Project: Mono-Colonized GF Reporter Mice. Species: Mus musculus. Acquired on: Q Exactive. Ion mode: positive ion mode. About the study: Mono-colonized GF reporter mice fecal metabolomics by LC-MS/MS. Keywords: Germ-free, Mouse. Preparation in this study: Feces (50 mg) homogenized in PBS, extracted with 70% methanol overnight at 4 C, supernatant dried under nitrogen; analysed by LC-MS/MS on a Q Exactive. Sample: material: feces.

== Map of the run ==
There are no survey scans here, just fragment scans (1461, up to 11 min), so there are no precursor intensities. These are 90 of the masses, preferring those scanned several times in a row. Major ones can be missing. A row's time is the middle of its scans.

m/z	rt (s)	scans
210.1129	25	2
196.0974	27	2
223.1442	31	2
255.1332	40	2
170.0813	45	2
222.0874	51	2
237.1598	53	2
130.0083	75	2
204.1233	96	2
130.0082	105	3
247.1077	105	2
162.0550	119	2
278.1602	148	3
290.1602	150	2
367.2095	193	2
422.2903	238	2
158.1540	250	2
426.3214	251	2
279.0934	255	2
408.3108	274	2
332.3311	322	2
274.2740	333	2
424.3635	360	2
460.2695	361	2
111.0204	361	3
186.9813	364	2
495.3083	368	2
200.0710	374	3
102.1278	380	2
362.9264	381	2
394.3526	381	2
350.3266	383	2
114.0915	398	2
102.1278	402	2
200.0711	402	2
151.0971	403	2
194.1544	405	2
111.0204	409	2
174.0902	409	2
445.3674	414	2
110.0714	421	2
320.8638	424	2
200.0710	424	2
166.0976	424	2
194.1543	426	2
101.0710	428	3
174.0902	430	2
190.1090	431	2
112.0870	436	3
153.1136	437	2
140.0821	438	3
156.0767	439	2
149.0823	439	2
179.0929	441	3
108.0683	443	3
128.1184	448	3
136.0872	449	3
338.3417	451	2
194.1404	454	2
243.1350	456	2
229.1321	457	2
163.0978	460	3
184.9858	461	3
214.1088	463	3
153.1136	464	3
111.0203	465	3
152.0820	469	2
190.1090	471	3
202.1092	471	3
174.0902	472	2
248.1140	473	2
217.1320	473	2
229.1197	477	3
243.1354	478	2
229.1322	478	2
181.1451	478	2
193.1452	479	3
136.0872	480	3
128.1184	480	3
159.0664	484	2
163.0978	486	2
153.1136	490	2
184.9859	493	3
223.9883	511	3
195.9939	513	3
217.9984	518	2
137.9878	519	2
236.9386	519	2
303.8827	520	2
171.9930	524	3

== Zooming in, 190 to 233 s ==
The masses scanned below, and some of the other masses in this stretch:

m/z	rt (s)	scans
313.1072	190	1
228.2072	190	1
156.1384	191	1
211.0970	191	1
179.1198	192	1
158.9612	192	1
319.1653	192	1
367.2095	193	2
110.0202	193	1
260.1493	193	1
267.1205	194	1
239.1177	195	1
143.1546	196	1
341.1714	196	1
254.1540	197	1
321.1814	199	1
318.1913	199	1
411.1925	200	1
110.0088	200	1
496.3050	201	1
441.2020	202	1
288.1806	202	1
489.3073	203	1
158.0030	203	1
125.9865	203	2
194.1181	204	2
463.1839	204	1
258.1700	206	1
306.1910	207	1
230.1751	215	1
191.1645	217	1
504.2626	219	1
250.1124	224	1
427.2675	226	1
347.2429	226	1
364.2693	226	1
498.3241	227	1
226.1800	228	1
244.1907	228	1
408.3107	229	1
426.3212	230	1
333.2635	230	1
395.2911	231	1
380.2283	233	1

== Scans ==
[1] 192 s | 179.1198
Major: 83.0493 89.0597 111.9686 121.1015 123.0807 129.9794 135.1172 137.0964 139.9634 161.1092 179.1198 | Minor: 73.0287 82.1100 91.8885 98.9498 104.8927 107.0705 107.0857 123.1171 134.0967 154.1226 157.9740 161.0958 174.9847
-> Best ion formula, uncertain: C8H20O2P+. A better scan would help confirm this. Some main peaks are unassigned, so the spectrum may be mixed.

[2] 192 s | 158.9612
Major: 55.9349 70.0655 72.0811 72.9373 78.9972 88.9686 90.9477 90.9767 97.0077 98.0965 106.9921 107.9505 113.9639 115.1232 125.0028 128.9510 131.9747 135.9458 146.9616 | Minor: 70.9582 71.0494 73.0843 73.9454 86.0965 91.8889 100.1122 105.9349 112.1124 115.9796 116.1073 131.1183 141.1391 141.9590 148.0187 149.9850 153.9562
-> Likely inorganic or metal-containing ion. Estimated probability 0.80.

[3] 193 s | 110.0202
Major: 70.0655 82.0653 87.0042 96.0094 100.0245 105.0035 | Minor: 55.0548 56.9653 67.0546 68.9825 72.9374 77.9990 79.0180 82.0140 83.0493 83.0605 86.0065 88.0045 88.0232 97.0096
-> Likely inorganic or metal-containing ion. Estimated probability 0.91.

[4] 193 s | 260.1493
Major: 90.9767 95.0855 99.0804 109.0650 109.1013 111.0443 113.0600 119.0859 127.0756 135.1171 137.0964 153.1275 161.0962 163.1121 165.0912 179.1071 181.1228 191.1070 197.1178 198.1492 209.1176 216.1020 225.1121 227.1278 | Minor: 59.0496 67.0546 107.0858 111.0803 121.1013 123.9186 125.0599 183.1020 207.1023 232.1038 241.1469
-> Ion C12H22NO5+, likely [M+NH4]+ of C12H18O5; structure open. Estimated probability 0.96.
Peaks: 225.1121 = C12H17O4+ loss of H2O + NH3; 207.1023 = C12H15O3+ loss of 2 H2O + NH3; 198.1492 = C11H20NO2+ loss of CH2O3; 197.1178 = C11H17O3+ loss of CH5NO2; 183.1020 = C10H15O3+ loss of C2H7NO2; 181.1228 = C11H17O2+ loss of CH5NO3; 179.1071 = C11H15O2+; 165.0912 = C10H13O2+; 163.1121 = C11H15O+; 161.0962 = C11H13O+; 153.1275 = C10H17O+ loss of C2H5NO4; 137.0964 = C9H13O+ loss of C3H9NO4; 135.1171 = C10H15+ loss of C2H7NO5; 127.0756 = C7H11O2+ loss of C5H11NO3; 125.0599 = C7H9O2+ loss of C5H13NO3; 121.1013 = C9H13+ loss of C3H9NO5; 119.0859 = C9H11+; 113.0600 = C6H9O2+ loss of C6H13NO3; 111.0803 = C7H11O+ loss of C5H11NO4; 111.0443 = C6H7O2+ loss of C6H15NO3; 109.1013 = C8H13+ loss of C4H9NO5; 109.0650 = C7H9O+ loss of C5H13NO4; 107.0858 = C8H11+ loss of C4H11NO5; 99.0804 = C6H11O+ loss of C6H11NO4; 95.0855 = C7H11+ loss of C5H11NO5; 67.0546 = C5H7+ loss of C7H15NO5; 59.0496 = C3H7O+

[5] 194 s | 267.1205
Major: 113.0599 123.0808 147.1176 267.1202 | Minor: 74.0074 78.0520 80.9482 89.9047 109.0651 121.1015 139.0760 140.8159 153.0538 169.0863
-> Ion C12H20NaO5+, likely [M+Na]+ of C12H20O5; structure open. This ion alone may not settle the call. Estimated probability 0.88.
Peaks: 267.1202 = C12H20NaO5+ precursor; 169.0863 = C9H13O3+ loss of C3H7NaO2; 147.1176 = C11H15+; 139.0760 = C8H11O2+ loss of C4H9NaO3; 123.0808 = C8H11O+ loss of C4H9NaO4; 121.1015 = C9H13+ loss of C3H7NaO5; 113.0599 = C6H9O2+ loss of C6H11NaO3; 109.0651 = C7H9O+ loss of C5H11NaO4

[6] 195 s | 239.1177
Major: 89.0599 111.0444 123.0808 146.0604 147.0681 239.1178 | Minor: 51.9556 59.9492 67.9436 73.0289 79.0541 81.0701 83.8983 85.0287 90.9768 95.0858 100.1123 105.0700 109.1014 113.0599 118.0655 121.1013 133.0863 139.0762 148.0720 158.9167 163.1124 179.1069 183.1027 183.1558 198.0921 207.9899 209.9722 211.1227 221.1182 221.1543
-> Best ion formula, uncertain: C15H15N2O+. Estimated probability 0.80.
Peaks: 239.1178 = C15H15N2O+ precursor; 211.1227 = C14H15N2+ loss of CO; 198.0921 = C13H12NO+ loss of C2H3N; 147.0681 = C9H9NO+•; 146.0604 = C9H8NO+ loss of C6H7N; 123.0808 = C8H11O+ loss of C7H4N2; 118.0655 = C8H8N+ loss of C7H7NO; 105.0700 = C8H9+ loss of C7H6N2O; 95.0858 = C7H11+ loss of C8H4N2O; 81.0701 = C6H9+ loss of C9H6N2O; 79.0541 = C6H7+ loss of C9H8N2O

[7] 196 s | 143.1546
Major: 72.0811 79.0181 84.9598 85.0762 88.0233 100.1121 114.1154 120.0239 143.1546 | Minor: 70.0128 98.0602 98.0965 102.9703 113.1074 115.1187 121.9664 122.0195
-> Ion C8H19N2+, likely [M+H]+ of C8H18N2; structure open. Estimated probability 0.74.
Peaks: 143.1546 = C8H19N2+ precursor; 100.1121 = C6H14N+ loss of C2H5N; 98.0965 = C6H12N+ loss of C2H7N; 85.0762 = C4H9N2+ loss of C4H10; 72.0811 = C4H10N+ loss of C4H9N

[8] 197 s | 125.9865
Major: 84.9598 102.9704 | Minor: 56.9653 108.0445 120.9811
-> Probably not a sample metabolite as such: calcium adduct ion, CaC3H4NO2+. Estimated probability 0.65.

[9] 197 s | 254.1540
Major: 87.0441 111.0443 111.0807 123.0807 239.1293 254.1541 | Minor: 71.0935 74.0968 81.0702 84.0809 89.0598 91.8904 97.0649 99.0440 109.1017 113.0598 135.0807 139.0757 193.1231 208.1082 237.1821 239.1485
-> Best ion formula, uncertain: C17H20NO+. This ion alone may not settle the call.

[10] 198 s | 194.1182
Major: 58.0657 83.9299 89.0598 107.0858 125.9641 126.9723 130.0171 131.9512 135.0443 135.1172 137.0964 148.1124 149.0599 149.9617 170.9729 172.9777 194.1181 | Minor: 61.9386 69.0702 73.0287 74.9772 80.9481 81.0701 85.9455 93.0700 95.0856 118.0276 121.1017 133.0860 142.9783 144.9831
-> Best ion formula, uncertain: C11H16NO2+. A better scan would help confirm this. Estimated probability 0.87.
Peaks: 194.1181 = C11H16NO2+ precursor; 149.0599 = C9H9O2+ loss of C2H7N; 148.1124 = C10H14N+ loss of CH2O2; 137.0964 = C9H13O+ loss of C2H3NO; 135.1172 = C10H15+ loss of CHNO2; 135.0443 = C8H7O2+ loss of C3H9N; 121.1017 = C9H13+ loss of C2H3NO2; 107.0858 = C8H11+ loss of C3H5NO2; 95.0856 = C7H11+ loss of C4H5NO2; 93.0700 = C7H9+ loss of C4H7NO2; 81.0701 = C6H9+ loss of C5H7NO2; 73.0287 = C3H5O2+ loss of C8H11N; 69.0702 = C5H9+ loss of C6H7NO2; 58.0657 = C3H8N+ loss of C8H8O2

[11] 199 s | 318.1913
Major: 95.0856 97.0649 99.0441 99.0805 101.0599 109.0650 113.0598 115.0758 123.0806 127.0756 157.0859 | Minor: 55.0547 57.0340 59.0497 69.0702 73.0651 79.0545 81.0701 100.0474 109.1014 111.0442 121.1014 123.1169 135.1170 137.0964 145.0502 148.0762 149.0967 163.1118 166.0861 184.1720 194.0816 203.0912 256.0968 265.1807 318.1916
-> Ion C15H28NO6+, likely [M+NH4]+ of C15H24O6; structure open. Estimated probability 0.85.
Peaks: 318.1916 = C15H28NO6+ precursor; 166.0861 = C9H12NO2+; 163.1118 = C11H15O+; 157.0859 = C8H13O3+ loss of C7H15NO3; 149.0967 = C10H13O+; 145.0502 = C6H9O4+ loss of C9H19NO2; 137.0964 = C9H13O+ loss of C6H15NO5; 127.0756 = C7H11O2+ loss of C8H17NO4; 123.1169 = C9H15+ loss of C6H13NO6; 123.0806 = C8H11O+ loss of C7H17NO5; 121.1014 = C9H13+ loss of C6H15NO6; 115.0758 = C6H11O2+; 113.0598 = C6H9O2+; 111.0442 = C6H7O2+; 109.1014 = C8H13+; 109.0650 = C7H9O+; 101.0599 = C5H9O2+; 99.0805 = C6H11O+; 99.0441 = C5H7O2+; 97.0649 = C6H9O+; 95.0856 = C7H11+; 81.0701 = C6H9+; 79.0545 = C6H7+; 73.0651 = C4H9O+; 57.0340 = C3H5O+; 55.0547 = C4H7+
Chance of each structure for C15H24O6 [M+NH4]+: 0.11 CC=COC1C(C2COC(C)(C)O2)OC2OC(C)(C)OC21; 0.89 other

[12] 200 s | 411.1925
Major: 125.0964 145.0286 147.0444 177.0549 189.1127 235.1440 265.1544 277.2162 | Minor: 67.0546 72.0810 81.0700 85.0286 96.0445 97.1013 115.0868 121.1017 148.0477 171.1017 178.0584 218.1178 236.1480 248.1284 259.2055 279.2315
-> [M+H]+ of C23H26N2O5; best candidate, uncertain: COc1cc(C=CC(=O)NCCCCNC(=O)C=Cc2ccc(O)cc2)ccc1O. Estimated probability 0.70.
Peaks: 265.1544 = C14H21N2O3+ loss of C9H6O2; 235.1440 = C13H19N2O2+ loss of C10H8O3; 218.1178 = C13H16NO2+ loss of C10H11NO3; 189.1127 = C9H17O4+; 177.0549 = C10H9O3+; 171.1017 = C9H15O3+; 147.0444 = C9H7O2+; 145.0286 = C9H5O2+; 125.0964 = C8H13O+; 97.1013 = C7H13+; 81.0700 = C6H9+; 67.0546 = C5H7+
Chance of each structure for C23H26N2O5 [M+H]+: 0.70 COc1cc(C=CC(=O)NCCCCNC(=O)C=Cc2ccc(O)cc2)ccc1O; 0.04 Coumaroyl feruloylputrescine, COc1cc(C=CC(=O)N(CCCCN)C(=O)C=Cc2ccc(O)cc2)ccc1O; 0.26 other

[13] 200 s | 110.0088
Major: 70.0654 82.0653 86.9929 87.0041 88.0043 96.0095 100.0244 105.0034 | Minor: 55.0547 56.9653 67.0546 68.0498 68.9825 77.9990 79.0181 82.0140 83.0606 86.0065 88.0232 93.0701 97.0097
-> Probably not a sample metabolite as such: magnesium adduct ion, MgC3H4NO2+. Estimated probability 0.94.

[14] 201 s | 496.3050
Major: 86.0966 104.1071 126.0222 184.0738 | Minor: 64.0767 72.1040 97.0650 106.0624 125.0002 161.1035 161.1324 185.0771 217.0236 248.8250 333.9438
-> Likely the lipid PC 15:0 (C23H46NO8P, [M+H]+). Estimated probability 0.90.
Peaks: 184.0738 = C5H15NO4P+; 161.1324 = C12H17+; 125.0002 = C2H6O4P+; 104.1071 = C5H14NO+; 97.0650 = C6H9O+; 86.0966 = C5H12N+

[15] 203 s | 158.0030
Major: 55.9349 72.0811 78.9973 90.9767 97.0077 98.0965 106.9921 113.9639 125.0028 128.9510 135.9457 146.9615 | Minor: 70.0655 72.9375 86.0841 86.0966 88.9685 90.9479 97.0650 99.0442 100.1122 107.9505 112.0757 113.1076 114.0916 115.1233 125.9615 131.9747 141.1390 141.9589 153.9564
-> Unknown.

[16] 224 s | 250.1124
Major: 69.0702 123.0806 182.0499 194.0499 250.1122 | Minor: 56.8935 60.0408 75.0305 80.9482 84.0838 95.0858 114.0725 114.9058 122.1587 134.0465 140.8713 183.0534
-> Candidate ion formulas, none certain: C11H16N5S+ 0.35. Mass differences fit C4H8 to 194.0499, C5H8 to 182.0499. Low-mass fragments fit 134.0465 C5H4N5+, 69.0702 C5H9+.

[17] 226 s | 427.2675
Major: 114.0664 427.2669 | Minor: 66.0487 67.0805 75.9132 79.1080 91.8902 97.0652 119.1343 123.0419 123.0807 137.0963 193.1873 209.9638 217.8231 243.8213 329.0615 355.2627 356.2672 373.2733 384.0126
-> Low-mass fragments fit 137.0963 C9H13O+, 123.0807 C8H11O+, 114.0664 C4H8N3O+, 97.0652 C6H9O+.

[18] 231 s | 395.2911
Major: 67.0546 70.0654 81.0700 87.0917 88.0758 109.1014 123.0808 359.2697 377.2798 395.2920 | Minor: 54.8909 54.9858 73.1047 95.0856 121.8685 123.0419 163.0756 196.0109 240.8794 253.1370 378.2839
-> Ion C22H39N2O4+, likely [M+H]+ of C22H38N2O4; structure open. Estimated probability 0.79.
Peaks: 395.2920 = C22H39N2O4+ precursor; 377.2798 = C22H37N2O3+ loss of H2O; 359.2697 = C22H35N2O2+ loss of 2 H2O; 163.0756 = C10H11O2+; 123.0808 = C8H11O+; 109.1014 = C8H13+; 95.0856 = C7H11+; 88.0758 = C4H10NO+; 87.0917 = C4H11N2+; 81.0700 = C6H9+; 70.0654 = C4H8N+; 67.0546 = C5H7+

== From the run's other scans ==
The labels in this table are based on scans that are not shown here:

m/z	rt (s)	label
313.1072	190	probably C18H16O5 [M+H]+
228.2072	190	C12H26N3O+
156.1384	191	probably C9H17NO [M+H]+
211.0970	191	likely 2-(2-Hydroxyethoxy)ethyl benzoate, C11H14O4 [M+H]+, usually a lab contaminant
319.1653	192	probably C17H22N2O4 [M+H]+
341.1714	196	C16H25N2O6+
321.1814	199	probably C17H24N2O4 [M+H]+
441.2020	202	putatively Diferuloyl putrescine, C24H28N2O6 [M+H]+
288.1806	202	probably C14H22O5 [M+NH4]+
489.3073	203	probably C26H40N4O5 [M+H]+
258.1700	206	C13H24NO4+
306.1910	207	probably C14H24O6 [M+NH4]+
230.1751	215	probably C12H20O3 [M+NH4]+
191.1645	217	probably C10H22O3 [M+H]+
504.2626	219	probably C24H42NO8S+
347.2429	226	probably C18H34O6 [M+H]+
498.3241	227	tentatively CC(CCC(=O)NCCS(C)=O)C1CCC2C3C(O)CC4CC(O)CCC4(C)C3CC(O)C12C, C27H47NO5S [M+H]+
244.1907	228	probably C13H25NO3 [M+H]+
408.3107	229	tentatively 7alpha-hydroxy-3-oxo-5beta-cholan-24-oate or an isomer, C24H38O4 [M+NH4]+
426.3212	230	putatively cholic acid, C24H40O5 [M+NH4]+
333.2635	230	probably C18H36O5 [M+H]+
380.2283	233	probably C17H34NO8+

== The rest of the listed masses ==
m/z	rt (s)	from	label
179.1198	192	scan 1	tentatively C8H20O2P+ (the spectrum may be mixed)
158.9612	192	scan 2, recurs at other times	probably an inorganic or metal-containing ion (perhaps background, or a peak's tail)
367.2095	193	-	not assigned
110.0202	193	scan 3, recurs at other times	probably an inorganic or metal-containing ion (perhaps background, or a peak's tail)
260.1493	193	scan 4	probably C12H18O5 [M+NH4]+
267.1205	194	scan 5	probably C12H20O5 [M+Na]+
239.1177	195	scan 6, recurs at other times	tentatively C15H15N2O+ (perhaps background, or a peak's tail)
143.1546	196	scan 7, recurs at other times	probably C8H18N2 [M+H]+ (perhaps background, or a peak's tail)
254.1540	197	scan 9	tentatively C17H20NO+
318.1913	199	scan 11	probably C15H24O6 [M+NH4]+
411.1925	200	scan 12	tentatively COc1cc(C=CC(=O)NCCCCNC(=O)C=Cc2ccc(O)cc2)ccc1O, C23H26N2O5 [M+H]+
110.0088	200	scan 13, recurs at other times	probably a magnesium adduct ion (perhaps background, or a peak's tail)
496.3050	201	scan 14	likely PC 15:0, C23H46NO8P [M+H]+
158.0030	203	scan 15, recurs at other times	not assigned (perhaps background, or a peak's tail)
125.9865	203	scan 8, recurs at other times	probably a calcium adduct ion (perhaps background, or a peak's tail)
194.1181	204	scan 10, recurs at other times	tentatively C11H16NO2+ (perhaps background, or a peak's tail)
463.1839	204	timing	probably [M+Na]+ of the molecule that gives 441.2020 (putatively Diferuloyl putrescine)
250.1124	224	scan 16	not assigned
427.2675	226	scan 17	not assigned
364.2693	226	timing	probably [M+NH4]+ of the molecule that gives 347.2429 (C18H34O6)
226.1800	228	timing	probably [M+H-H2O]+ of the molecule that gives 244.1907 (C13H25NO3)
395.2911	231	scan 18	probably C22H38N2O4 [M+H]+

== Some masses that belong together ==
- At 202 s, 2 masses probably come from one molecule, putatively Diferuloyl putrescine (C24H28N2O6): 441.2020 [M+H]+ and 463.1839 [M+Na]+.
- At 226 s, 2 masses probably come from one molecule, C18H34O6: 347.2429 [M+H]+ and 364.2693 [M+NH4]+.
- At 228 s, 2 masses probably come from one molecule, C13H25NO3: 244.1907 [M+H]+ and 226.1800 [M+H-H2O]+.